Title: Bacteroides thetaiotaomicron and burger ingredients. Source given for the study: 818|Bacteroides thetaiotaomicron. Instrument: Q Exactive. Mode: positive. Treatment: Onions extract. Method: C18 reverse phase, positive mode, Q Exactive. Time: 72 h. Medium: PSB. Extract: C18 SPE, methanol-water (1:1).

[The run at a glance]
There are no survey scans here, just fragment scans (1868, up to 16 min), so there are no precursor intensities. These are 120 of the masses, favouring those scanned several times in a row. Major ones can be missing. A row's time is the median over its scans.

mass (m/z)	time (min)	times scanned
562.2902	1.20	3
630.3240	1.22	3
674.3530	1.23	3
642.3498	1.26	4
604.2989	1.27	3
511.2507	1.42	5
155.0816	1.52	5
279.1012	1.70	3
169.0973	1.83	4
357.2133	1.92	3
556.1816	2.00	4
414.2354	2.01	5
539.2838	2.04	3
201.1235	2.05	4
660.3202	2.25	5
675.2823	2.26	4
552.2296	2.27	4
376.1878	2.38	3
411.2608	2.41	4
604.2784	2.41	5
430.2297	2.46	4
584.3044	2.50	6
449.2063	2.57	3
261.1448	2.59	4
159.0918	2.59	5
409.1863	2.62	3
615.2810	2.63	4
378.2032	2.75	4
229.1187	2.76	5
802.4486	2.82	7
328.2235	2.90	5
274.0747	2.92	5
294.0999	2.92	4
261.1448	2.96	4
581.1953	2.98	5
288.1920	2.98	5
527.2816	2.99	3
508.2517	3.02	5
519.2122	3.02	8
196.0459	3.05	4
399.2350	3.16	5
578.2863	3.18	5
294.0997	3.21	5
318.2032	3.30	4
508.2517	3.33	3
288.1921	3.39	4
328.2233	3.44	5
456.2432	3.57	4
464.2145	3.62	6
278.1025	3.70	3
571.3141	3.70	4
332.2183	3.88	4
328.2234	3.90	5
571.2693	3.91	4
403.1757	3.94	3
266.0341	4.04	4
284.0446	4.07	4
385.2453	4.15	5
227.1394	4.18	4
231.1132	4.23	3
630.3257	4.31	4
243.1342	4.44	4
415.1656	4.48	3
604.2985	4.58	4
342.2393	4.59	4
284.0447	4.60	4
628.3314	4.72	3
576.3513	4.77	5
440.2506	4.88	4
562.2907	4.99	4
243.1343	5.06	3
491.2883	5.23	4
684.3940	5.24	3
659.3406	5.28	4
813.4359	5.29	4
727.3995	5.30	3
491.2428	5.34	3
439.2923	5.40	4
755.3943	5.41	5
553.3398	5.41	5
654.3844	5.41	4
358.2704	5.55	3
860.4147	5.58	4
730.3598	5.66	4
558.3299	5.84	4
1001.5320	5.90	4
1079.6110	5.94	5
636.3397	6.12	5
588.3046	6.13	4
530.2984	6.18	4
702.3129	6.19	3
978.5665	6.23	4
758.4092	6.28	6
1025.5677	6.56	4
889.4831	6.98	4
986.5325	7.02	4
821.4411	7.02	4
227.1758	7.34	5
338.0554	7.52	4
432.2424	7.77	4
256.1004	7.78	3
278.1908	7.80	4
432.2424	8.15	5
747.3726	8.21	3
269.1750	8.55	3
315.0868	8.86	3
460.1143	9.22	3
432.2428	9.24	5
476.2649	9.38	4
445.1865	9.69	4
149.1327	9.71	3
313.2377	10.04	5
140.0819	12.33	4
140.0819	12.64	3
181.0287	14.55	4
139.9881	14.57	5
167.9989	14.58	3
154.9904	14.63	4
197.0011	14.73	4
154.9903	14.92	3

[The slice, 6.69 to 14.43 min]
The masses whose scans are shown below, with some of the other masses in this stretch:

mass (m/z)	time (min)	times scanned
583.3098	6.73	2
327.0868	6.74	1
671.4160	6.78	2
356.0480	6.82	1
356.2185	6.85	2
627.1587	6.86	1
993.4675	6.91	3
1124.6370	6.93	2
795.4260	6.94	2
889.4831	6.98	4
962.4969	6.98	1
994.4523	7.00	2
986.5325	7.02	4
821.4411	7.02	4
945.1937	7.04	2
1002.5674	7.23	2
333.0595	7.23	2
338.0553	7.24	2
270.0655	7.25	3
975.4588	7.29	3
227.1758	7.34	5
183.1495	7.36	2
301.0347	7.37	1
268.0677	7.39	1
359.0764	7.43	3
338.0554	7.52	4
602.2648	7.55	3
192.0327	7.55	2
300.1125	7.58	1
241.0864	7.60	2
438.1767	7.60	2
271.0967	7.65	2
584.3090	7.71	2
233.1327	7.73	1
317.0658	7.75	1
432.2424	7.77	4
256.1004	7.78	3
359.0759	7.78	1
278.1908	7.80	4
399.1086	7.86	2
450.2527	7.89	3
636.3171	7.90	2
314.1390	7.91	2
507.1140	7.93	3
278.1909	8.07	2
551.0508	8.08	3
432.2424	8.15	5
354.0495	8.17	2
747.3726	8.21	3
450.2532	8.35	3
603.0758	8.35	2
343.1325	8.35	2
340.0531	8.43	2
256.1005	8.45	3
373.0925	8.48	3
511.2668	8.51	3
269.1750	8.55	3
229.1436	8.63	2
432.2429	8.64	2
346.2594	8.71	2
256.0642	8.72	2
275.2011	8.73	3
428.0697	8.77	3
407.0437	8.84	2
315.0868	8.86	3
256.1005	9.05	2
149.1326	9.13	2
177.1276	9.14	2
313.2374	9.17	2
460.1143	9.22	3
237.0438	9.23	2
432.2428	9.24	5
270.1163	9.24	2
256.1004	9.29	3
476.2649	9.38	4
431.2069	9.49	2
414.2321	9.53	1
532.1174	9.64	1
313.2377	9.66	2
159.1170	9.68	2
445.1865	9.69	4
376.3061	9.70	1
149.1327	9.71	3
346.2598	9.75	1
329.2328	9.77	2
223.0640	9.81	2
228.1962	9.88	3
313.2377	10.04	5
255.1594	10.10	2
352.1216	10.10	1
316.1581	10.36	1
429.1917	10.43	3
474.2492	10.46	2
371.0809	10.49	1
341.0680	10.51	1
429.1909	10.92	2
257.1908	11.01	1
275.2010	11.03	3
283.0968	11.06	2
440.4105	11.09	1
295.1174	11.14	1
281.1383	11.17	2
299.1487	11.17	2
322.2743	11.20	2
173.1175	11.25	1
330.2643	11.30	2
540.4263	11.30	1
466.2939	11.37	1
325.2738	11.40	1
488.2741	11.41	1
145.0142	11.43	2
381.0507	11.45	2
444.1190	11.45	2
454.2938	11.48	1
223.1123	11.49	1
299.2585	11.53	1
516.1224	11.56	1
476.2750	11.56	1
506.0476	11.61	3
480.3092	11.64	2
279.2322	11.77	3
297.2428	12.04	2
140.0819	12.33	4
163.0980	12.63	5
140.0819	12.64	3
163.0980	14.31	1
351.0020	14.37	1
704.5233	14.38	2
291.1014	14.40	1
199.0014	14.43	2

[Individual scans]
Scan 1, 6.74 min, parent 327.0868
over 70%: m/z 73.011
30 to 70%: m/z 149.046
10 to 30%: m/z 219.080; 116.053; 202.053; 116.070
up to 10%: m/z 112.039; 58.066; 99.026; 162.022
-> Peaks explained: 219.080 C8H15N2O3S+, 149.046 C6H13S2+, 73.011 C3H5S+. C11H23N2O3S3+; most likely C11H22N2O3S3 as [M+H]+. No structure assigned.
Candidates for C11H22N2O3S3 [M+H]+, with the chance of each:
CCCSSC(CC)SCC(N)C(=O)NCC(=O)O (in silico) (0.16)
other (0.84)

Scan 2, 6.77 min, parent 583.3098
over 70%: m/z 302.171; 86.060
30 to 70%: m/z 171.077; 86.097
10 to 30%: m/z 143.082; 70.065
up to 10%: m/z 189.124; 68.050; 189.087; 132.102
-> Fragment formulas: 302.171 C13H24N3O5+, 171.077 C7H11N2O3+, 86.060 C4H8NO+. Tentative composition C26H43N6O9+.

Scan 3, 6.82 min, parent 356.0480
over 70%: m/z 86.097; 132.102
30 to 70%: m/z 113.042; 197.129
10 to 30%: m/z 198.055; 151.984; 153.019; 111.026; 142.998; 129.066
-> Fragments with one fitting formula: 132.102 C6H14NO2+, 129.066 C5H9N2O2+, 86.097 C5H12N+. Often a marker: 86.097 (leucine or isoleucine immonium); isomers are possible.

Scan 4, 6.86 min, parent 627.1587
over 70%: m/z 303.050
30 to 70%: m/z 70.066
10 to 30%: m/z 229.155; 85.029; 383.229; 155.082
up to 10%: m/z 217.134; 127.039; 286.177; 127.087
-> Fragments with one fitting formula: 155.082 C7H11N2O2+, 127.039 C6H7O3+, 85.029 C4H5O2+, 70.066 C4H8N+. Often a marker: 70.066 (proline immonium); isomers are possible.

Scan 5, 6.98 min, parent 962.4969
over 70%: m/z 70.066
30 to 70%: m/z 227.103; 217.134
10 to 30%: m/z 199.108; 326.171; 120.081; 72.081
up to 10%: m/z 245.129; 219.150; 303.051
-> Fragment formulas: 227.103 C10H15N2O4+, 70.066 C4H8N+. C48H68N9O12+; most likely C48H67N9O12 as [M+H]+. No structure assigned.
Candidates for C48H67N9O12 [M+H]+, with the chance of each:
CC(NC(=O)C(N)C(C)C)C(=O)N1CCCC1C(=O)NC(Cc1ccccc1)C(=O)N1CCCC1C(=O)NC(CCC(=O)O)C(=O)NC(C(=O)NC(Cc1ccccc1)C(=O)NCC(=O)O)C(C)C (in silico) (0.10)
other (0.90)

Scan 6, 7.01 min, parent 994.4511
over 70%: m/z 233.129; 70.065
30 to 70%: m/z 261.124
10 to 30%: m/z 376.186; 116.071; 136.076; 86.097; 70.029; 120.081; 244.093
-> Fragments with one fitting formula: 136.076 C8H10NO+, 116.071 C5H10NO2+, 86.097 C5H12N+, 70.065 C4H8N+, 70.029 C3H4NO+. Often a marker: 136.076 (tyrosine immonium), 86.097 (leucine or isoleucine immonium), 70.065 (proline immonium); isomers are possible.

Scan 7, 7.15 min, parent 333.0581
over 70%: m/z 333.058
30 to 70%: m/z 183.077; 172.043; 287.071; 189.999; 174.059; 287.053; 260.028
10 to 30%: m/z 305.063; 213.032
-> Mass differences fit CO to 305.063, CH2O2 to 287.053.

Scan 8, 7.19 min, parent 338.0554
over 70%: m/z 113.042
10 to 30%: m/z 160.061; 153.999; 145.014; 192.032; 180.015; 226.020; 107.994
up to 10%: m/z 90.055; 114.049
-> Assigned product ions: 192.032 C6H10NO4S+, 180.015 C5H10NO2S2+, 160.061 C6H10NO4+, 153.999 C3H8NO2S2+, 145.014 C6H9S2+, 113.042 C6H9S+. Tentative composition C12H20NO4S3+.

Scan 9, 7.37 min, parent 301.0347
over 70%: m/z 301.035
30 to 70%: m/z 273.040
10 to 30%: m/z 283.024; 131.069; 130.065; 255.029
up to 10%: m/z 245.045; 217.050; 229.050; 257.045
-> Mass differences fit H2O to 283.024, CO to 273.040, CH2O2 to 255.029. Assigned ions: 273.040 C14H9O6+, 245.045 C13H9O5+, 229.050 C13H9O4+, 217.050 C12H9O4+. Tentatively Demethylwedelolactone, O=c1oc2cc(O)cc(O)c2c2oc3cc(O)c(O)cc3c12 or a related isomer (C15H8O7, [M+H]+).
Candidates for C15H8O7 [M+H]+, with the chance of each:
Demethylwedelolactone, O=c1oc2cc(O)cc(O)c2c2oc3cc(O)c(O)cc3c12 (0.22)
O=c1c(O)cc2c(O)oc3c(=O)c(O)cc4c3c2c1CC=4O (0.07)
Isodemethylwedelolactone, O=c1oc2c(O)cc(O)cc2c2oc3cc(O)c(O)cc3c12 (0.06)
O=c1cc2oc(O)cc3c4cc(O)c(O)c(O)c4oc(c1)c23 (in silico) (0.03)
other (0.62)

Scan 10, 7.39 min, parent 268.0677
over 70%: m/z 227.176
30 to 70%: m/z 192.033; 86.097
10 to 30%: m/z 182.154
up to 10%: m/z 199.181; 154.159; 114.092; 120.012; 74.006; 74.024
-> Fragments with one fitting formula: 86.097 C5H12N+. Often a marker: 86.097 (leucine or isoleucine immonium); isomers are possible.

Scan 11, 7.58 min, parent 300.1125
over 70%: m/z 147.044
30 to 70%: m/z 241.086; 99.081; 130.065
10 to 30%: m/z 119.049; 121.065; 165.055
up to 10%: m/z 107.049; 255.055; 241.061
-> Fragments with one fitting formula: 130.065 C9H8N+, 121.065 C8H9O+, 107.049 C7H7O+, 99.081 C6H11O+. Often a marker: 130.065 (indole methylene); isomers are possible.

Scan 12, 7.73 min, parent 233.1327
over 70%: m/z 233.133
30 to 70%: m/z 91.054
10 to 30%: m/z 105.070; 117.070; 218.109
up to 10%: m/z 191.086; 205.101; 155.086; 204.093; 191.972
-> Fragments: 105.070 C8H9+, 91.054 C7H7+. Composition C18H17+; not identified further.

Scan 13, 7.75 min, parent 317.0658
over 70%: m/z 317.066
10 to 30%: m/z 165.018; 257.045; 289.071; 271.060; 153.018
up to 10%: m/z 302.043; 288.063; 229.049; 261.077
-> Assigned ions: 289.071 C15H13O6+, 271.060 C15H11O5+, 257.045 C14H9O5+, 229.049 C13H9O4+, 165.018 C8H5O4+, 153.018 C7H5O4+. Formula only (level 4): ion C16H13O7+; adduct uncertain.

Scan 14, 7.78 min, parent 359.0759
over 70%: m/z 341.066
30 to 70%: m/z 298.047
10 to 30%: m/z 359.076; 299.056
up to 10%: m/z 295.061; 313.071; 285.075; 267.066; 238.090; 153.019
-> Fragment formulas: 341.066 C18H13O7+, 313.071 C17H13O6+, 299.056 C16H11O6+. C18H15O8+; most likely C18H14O8 as [M+H]+. No structure assigned.

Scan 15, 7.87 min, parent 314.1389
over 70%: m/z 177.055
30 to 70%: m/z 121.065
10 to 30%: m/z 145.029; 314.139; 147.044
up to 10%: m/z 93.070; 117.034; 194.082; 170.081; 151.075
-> Characteristic ions: 177.055 feruloyl acylium. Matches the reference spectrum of feruloyltyramine. Formula C18H19NO4, ion [M+H]+, structure COc1cc(C=CC(=O)NCCc2ccc(O)cc2)ccc1O. Belongs to Phenols.

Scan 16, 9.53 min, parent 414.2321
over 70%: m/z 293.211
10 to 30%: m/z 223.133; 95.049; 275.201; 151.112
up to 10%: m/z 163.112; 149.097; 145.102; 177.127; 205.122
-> Tentative composition C21H36NO5S+. This scan alone may not settle the call.

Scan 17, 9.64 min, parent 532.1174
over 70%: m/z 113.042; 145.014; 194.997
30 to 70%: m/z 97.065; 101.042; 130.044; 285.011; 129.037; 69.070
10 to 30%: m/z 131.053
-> Fragments with one fitting formula: 97.065 C6H9O+, 69.070 C5H9+.

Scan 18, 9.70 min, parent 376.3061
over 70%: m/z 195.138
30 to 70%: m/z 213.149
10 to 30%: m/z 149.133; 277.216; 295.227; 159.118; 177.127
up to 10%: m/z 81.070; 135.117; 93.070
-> Peaks explained: 195.138 C12H19O2+, 149.133 C11H17+. Tentative composition C20H42NO5+.
Candidates for C20H38O5 [M+NH4]+, with the chance of each:
11,13-dimethoxy-12-hydroxy-9-octadecenoic acid, CCCCCC(OC)C(O)C(C=CCCCCCCCC(=O)O)OC (0.06)
9,12-dimethoxy-13-hydroxy-10-octadecenoic acid, CCCCCC(O)C(C=CC(CCCCCCCC(=O)O)OC)OC (0.04)
other (0.90)

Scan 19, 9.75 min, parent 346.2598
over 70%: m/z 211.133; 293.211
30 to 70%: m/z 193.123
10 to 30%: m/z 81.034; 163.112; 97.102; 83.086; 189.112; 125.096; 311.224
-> Assigned product ions: 293.211 C18H29O3+, 163.112 C11H15O+, 97.102 C7H13+, 81.034 C5H5O+. C18H36NO5+; most likely C18H32O5 as [M+NH4]+. No structure assigned.

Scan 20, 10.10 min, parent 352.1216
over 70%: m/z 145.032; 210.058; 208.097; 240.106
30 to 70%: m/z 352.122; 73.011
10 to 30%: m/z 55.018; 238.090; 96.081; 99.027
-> Candidate ion formulas, none certain: C17H22NO5S+ 0.90. The first would be C17H21NO5S as [M+H]+. If C17H22NO5S+: assigned ions: 240.106 C12H18NO2S+, 210.058 C10H12NO2S+, 208.097 C11H14NO3+, 145.032 C6H9O2S+, 73.011 C3H5S+, 55.018 C3H3O+.

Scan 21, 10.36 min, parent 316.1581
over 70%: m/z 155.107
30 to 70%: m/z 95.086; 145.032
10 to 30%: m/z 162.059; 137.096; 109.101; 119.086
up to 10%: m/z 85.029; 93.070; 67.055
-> Assigned product ions: 155.107 C9H15O2+, 145.032 C6H9O2S+, 95.086 C7H11+. C15H26NO4S+; most likely C15H25NO4S as [M+H]+. No structure assigned. Likely class: Carboxylic acids and derivatives.
Candidates for C15H25NO4S [M+H]+, with the chance of each:
C=CCSCC(NC(=O)CCC(=O)CCC(C)C)C(=O)O (in silico) (0.10)
other (0.90)

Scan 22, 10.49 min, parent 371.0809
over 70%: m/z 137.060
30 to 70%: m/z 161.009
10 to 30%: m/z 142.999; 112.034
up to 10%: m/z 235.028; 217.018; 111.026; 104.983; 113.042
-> Fragments with one fitting formula: 137.060 C8H9O2+. Candidate ion formulas, none certain: C17H15N4O4S+ 0.38.

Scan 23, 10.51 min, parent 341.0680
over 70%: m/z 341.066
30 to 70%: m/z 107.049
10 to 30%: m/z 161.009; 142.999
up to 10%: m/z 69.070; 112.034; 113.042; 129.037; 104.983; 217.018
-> Fragments with one fitting formula: 107.049 C7H7O+, 69.070 C5H9+.

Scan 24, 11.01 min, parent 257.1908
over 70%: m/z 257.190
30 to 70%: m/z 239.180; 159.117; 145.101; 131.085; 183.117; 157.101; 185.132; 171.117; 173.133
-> Mass differences fit H2O to 239.180. Fragments with one fitting formula: 171.117 C13H15+, 159.117 C12H15+, 157.101 C12H13+, 145.101 C11H13+, 131.085 C10H11+.

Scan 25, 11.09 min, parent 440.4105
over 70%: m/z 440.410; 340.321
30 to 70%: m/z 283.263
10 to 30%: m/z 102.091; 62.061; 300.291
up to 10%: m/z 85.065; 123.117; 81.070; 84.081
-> C27H54NO3+; most likely C27H53NO3 as [M+H]+. No structure assigned.
Candidates for C27H53NO3 [M+H]+, with the chance of each:
CCCCCCCCCCCCCCCC(=O)OCCN1C(C)(C)CC(O)CC1(C)C (in silico) (0.20)
other (0.80)

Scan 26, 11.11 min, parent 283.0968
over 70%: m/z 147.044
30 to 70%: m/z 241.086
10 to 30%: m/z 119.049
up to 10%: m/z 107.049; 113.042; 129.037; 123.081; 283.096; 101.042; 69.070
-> Fragment formulas: 241.086 C15H13O3+, 147.044 C9H7O2+, 119.049 C8H7O+. Composition C17H15O4+; not identified further.

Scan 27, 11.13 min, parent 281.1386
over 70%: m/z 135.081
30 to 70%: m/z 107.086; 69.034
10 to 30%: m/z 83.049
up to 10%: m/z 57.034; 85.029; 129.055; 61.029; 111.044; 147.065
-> Peaks explained: 135.081 C9H11O+, 107.086 C8H11+, 69.034 C4H5O+. Composition C15H21O5+; not identified further.
Candidates for C15H22O6 [M+H-H2O]+, with the chance of each:
Cc1ccc(C2OC(CO)C(O)C(C(O)CO)O2)cc1C (0.27)
Cc1ccc(C2OCC(O)C(C(O)C(O)CO)O2)cc1C (0.09)
Cc1ccc(C2OCC(O)C(C(O)C(O)CO)O2)c(C)c1 (0.07)
other (0.57)

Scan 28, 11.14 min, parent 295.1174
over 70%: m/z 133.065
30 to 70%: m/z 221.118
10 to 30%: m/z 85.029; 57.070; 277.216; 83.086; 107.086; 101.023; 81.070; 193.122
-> Fragment formulas: 221.118 C13H17O3+, 133.065 C9H9O+. Composition C15H19O6+; not identified further.

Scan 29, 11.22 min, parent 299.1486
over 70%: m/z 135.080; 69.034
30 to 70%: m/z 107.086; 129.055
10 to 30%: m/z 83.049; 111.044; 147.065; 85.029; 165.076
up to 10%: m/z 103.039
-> C15H23O6+; most likely C15H22O6 as [M+H]+. No structure assigned.
Candidates for C15H22O6 [M+H]+, with the chance of each:
Cc1ccc(C2OCC(O)C(C(O)C(O)CO)O2)cc1C (0.14)
Cc1ccc(C2OC(CO)C(O)C(C(O)CO)O2)cc1C (0.11)
Cc1ccc(C2OCC(O)C(C(O)C(O)CO)O2)c(C)c1 (0.05)
other (0.70)

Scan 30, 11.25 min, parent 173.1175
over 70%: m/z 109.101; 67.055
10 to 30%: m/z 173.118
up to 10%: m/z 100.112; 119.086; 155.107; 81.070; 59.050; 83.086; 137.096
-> Peaks explained: 155.107 C9H15O2+, 119.086 C9H11+, 109.101 C8H13+, 67.055 C5H7+. Composition C9H17O3+; not identified further.

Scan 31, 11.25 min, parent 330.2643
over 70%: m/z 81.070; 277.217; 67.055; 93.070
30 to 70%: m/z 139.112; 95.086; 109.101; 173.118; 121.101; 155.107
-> Assigned product ions: 277.217 C18H29O2+, 81.070 C6H9+. C18H36NO4+; most likely C18H32O4 as [M+NH4]+. No structure assigned.

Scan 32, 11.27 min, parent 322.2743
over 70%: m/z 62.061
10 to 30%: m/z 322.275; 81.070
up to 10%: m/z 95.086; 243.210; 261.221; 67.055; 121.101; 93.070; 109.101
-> Assigned ions: 261.221 C18H29O+, 243.210 C18H27+, 95.086 C7H11+, 81.070 C6H9+, 67.055 C5H7+, 62.061 C2H8NO+. Tentatively the lipid NAE 18:3 (C20H35NO2, [M+H]+).

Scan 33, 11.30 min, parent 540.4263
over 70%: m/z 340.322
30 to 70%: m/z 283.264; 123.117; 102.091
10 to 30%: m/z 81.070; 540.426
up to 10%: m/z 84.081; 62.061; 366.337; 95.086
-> Composition C31H58NO6+; not identified further. Likely class: Fatty Acyls.

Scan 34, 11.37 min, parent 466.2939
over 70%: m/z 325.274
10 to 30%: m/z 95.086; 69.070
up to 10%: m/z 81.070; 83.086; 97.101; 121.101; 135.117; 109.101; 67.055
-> Fragment formulas: 325.274 C20H37O3+, 95.086 C7H11+. [M+H]+ of LPE 17:1, C22H44NO7P (rule-based lipid annotation). The chain is known only by its carbons and double bonds.

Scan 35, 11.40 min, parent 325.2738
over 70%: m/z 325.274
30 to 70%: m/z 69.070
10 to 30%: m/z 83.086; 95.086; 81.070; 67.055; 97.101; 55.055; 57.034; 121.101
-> Fragments: 83.086 C6H11+, 69.070 C5H9+. C20H37O3+; most likely C20H38O4 as [M+H-H2O]+. No structure assigned. Likely class: Glycerolipids.

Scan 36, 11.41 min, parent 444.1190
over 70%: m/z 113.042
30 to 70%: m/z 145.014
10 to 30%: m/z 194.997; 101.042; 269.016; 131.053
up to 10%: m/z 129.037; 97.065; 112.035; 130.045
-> Fragments with one fitting formula: 97.065 C6H9O+.

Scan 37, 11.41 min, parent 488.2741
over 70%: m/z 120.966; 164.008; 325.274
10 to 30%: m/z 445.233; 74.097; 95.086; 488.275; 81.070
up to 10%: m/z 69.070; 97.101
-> Elutes with scan 34, and the two masses fit one molecule, C22H44NO7P, as [M+H]+ there and [M+Na]+ here. So this ion is probably C22H44NNaO7P+.

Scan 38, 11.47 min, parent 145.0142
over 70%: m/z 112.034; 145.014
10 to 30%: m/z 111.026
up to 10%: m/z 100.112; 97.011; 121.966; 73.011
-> Fragment formulas: 111.026 C6H7S+, 97.011 C5H5S+. Composition C6H9S2+; not identified further.
Candidates for C6H8S2 [M+H]+, with the chance of each:
CC1=CSSC=C1C (in silico) (0.10)
2,4-dimethylthiophene-3-thiol, Cc1csc(C)c1S (0.07)
3,6-dimethyldithiine, CC1=CC=C(C)SS1 (0.07)
3,4-dimethyldithiine, CC1=C(C)SSC=C1 (0.07)
other (0.69)

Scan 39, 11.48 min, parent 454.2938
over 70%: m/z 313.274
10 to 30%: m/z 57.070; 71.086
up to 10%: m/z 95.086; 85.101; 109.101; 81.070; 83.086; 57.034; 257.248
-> Assigned product ions: 313.274 C19H37O3+, 71.086 C5H11+, 57.070 C4H9+. Lipid: LPE 16:0 (C21H44NO7P, [M+H]+).

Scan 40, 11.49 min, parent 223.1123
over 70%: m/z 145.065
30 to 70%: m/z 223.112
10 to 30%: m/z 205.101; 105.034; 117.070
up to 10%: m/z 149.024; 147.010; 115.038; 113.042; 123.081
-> C16H15O+; most likely C16H14O as [M+H]+. No structure assigned.
Candidates for C16H14O [M+H]+, with the chance of each:
4-phenyl-3,4-dihydro-2H-naphthalen-1-one, O=C1CCC(c2ccccc2)c2ccccc21 (0.09)
Dypnone, CC(=CC(=O)c1ccccc1)c1ccccc1 (0.07)
other (0.84)

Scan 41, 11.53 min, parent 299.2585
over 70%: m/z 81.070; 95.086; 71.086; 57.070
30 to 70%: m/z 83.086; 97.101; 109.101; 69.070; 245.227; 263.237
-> C18H35O3+; most likely C18H34O3 as [M+H]+. No structure assigned. Likely class: Fatty Acyls.
Candidates for C18H34O3 [M+H]+, with the chance of each:
9-Oxooctadecanoic acid, CCCCCCCCCC(=O)CCCCCCCC(=O)O (0.46)
10-Oxooctadecanoic acid, CCCCCCCCC(=O)CCCCCCCCC(=O)O (0.05)
FA 18:1+1O, CCCCCCCCC1OC1CCCCCCCC(=O)O (0.04)
other (0.45)

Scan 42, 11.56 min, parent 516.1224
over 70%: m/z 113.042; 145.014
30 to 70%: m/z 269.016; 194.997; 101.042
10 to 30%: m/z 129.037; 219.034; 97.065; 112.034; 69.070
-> Fragments with one fitting formula: 97.065 C6H9O+, 69.070 C5H9+.

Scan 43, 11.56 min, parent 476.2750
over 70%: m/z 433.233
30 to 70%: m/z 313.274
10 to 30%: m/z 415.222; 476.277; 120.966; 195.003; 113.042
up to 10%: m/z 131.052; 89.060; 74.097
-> Comes out with scan 39, and the two masses fit one molecule, C21H44NO7P, as [M+H]+ there and [M+Na]+ here. Peaks explained: 433.233 C19H39NaO7P+, 415.222 C19H37NaO6P+, 313.274 C19H37O3+, 195.003 C3H9NaO6P+. Tentative: LPE 16:0 (C21H44NO7P, [M+Na]+).

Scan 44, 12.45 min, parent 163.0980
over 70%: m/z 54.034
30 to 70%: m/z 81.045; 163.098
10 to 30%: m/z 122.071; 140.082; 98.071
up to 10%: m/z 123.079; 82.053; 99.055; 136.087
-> Fragments: 122.071 C6H8N3+, 98.071 C4H8N3+, 81.045 C4H5N2+, 54.034 C3H4N+. C8H11N4+; most likely C8H10N4 as [M+H]+. No structure assigned.

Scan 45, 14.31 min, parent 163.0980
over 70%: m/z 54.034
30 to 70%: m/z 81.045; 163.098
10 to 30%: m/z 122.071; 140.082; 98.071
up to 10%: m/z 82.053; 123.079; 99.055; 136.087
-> C8H11N4+; most likely C8H10N4 as [M+H]+. No structure assigned.

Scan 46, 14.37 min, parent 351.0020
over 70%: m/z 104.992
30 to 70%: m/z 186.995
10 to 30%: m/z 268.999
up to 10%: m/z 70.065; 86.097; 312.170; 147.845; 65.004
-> Probably not a sample metabolite as such: salt cluster ion, C8H12O8Na5+.

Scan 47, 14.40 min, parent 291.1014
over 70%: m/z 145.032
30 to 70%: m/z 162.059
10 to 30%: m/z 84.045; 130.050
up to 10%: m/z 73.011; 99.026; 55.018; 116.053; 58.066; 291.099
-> Mass differences fit C5H7NO3 to 162.059. Tentatively CC=CSCC(NC(=O)CCC(N)C(=O)O)C(=O)O or a related isomer (C11H18N2O5S, [M+H]+). Likely class: Carboxylic acids and derivatives.
Candidates for C11H18N2O5S [M+H]+, with the chance of each:
CC=CSCC(NC(=O)CCC(N)C(=O)O)C(=O)O (0.39)
other (0.61)

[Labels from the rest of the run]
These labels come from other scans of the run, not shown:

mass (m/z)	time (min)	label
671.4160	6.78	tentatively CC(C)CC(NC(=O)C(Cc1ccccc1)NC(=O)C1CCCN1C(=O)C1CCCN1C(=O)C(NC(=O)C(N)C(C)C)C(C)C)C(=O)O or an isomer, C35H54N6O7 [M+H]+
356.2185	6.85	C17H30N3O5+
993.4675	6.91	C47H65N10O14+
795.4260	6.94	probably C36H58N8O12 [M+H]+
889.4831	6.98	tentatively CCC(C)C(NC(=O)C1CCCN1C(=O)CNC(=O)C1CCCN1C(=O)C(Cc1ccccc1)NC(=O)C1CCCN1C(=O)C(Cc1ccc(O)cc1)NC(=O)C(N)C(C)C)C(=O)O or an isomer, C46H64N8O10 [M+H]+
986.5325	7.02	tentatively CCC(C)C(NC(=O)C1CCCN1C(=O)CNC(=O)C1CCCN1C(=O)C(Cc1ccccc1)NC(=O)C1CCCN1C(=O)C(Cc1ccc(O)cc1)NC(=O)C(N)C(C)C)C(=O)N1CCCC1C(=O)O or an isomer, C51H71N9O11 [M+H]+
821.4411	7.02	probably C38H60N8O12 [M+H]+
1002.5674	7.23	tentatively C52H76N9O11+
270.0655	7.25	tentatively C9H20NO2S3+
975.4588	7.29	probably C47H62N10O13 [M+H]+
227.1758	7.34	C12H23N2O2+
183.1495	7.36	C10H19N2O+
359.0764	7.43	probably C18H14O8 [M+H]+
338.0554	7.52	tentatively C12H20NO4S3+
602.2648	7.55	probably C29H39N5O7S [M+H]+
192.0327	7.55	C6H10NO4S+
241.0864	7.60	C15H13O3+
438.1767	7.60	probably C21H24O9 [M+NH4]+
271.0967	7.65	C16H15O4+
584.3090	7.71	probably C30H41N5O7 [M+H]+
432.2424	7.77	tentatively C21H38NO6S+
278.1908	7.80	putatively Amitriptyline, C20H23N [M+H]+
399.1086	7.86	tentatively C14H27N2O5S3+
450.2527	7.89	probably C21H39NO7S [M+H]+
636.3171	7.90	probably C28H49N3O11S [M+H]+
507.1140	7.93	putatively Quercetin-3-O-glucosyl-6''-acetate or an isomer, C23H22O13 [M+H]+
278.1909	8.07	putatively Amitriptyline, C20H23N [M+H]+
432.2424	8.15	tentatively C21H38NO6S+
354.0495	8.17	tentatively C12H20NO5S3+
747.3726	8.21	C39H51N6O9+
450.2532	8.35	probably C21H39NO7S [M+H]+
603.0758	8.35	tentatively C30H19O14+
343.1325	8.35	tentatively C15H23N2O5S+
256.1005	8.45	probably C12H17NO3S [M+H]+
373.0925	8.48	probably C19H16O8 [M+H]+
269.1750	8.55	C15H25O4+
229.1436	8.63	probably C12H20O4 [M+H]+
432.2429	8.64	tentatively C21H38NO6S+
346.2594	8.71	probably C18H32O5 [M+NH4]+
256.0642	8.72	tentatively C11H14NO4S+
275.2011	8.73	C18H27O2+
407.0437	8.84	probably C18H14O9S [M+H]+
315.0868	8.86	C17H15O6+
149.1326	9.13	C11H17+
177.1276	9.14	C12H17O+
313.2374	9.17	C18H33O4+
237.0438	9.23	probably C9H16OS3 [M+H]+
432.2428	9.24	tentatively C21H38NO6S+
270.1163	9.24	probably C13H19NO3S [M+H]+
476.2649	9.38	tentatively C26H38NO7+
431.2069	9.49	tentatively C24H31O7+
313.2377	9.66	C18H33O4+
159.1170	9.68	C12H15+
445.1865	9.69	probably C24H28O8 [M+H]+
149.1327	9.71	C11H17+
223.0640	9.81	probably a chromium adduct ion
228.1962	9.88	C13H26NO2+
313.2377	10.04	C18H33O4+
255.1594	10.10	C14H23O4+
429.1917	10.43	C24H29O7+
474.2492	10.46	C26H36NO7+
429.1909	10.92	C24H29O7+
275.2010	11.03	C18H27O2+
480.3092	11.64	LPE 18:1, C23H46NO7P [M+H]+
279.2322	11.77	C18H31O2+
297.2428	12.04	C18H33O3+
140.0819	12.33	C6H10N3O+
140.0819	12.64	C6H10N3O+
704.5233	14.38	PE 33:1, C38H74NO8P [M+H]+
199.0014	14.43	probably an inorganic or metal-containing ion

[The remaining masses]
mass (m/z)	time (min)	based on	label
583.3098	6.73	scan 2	tentatively C26H43N6O9+
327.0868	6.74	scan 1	probably C11H22N2O3S3 [M+H]+
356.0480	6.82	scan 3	not assigned
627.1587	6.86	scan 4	not assigned
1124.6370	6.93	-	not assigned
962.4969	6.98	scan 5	probably C48H67N9O12 [M+H]+
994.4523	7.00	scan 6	not assigned
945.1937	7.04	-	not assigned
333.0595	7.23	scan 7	not assigned
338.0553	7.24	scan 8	tentatively C12H20NO4S3+
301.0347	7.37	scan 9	tentatively Demethylwedelolactone or an isomer, C15H8O7 [M+H]+
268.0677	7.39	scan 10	not assigned
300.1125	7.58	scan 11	not assigned
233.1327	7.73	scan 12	C18H17+
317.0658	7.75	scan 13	C16H13O7+
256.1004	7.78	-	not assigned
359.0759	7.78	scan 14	probably C18H14O8 [M+H]+
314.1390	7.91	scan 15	putatively feruloyltyramine, C18H19NO4 [M+H]+
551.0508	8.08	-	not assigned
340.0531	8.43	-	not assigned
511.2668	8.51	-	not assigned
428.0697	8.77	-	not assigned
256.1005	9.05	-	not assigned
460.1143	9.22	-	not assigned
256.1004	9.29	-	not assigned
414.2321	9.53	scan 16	tentatively C21H36NO5S+
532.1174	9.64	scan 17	not assigned
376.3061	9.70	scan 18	tentatively C20H42NO5+
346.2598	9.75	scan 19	probably C18H32O5 [M+NH4]+
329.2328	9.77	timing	probably [M+H]+ of the molecule that gives 346.2598 (C18H32O5)
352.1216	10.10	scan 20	not assigned
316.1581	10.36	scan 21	probably C15H25NO4S [M+H]+
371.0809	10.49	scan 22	not assigned
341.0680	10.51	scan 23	not assigned
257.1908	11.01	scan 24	not assigned
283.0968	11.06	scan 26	C17H15O4+
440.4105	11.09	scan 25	probably C27H53NO3 [M+H]+
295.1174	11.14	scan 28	C15H19O6+
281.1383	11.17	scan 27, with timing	probably [M+H-H2O]+ of the molecule that gives 299.1487 (C15H22O6)
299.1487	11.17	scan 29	probably C15H22O6 [M+H]+
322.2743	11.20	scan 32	tentatively NAE 18:3, C20H35NO2 [M+H]+
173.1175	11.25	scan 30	C9H17O3+
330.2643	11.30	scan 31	probably C18H32O4 [M+NH4]+
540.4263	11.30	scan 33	C31H58NO6+
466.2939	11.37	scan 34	LPE 17:1, C22H44NO7P [M+H]+
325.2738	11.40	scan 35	probably C20H38O4 [M+H-H2O]+
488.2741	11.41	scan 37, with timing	probably [M+Na]+ of the molecule that gives 466.2939 (LPE 17:1)
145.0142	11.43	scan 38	C6H9S2+
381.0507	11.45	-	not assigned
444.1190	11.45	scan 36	not assigned
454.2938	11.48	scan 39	LPE 16:0, C21H44NO7P [M+H]+
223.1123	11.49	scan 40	probably C16H14O [M+H]+
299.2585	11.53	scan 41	probably C18H34O3 [M+H]+
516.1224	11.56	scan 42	not assigned
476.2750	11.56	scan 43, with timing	probably [M+Na]+ of the molecule that gives 454.2938 (LPE 16:0)
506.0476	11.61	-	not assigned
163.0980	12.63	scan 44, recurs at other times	probably C8H10N4 [M+H]+ (perhaps background, or a peak's tail)
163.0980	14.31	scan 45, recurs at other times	probably C8H10N4 [M+H]+ (perhaps background, or a peak's tail)
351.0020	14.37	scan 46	probably a salt cluster ion
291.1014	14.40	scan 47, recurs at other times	tentatively CC=CSCC(NC(=O)CCC(N)C(=O)O)C(=O)O or an isomer, C11H18N2O5S [M+H]+ (perhaps background, or a peak's tail)

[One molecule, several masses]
- At 9.75 min, 2 masses probably come from one molecule, C18H32O5: 346.2598 [M+NH4]+ and 329.2328 [M+H]+.
- At 11.17 min, 2 masses probably come from one molecule, C15H22O6: 299.1487 [M+H]+ and 281.1383 [M+H-H2O]+.
- At 11.37 min, 2 masses probably come from one molecule, LPE 17:1 (C22H44NO7P): 466.2939 [M+H]+ and 488.2741 [M+Na]+.
- At 11.48 min, 2 masses probably come from one molecule, LPE 16:0 (C21H44NO7P): 454.2938 [M+H]+ and 476.2750 [M+Na]+.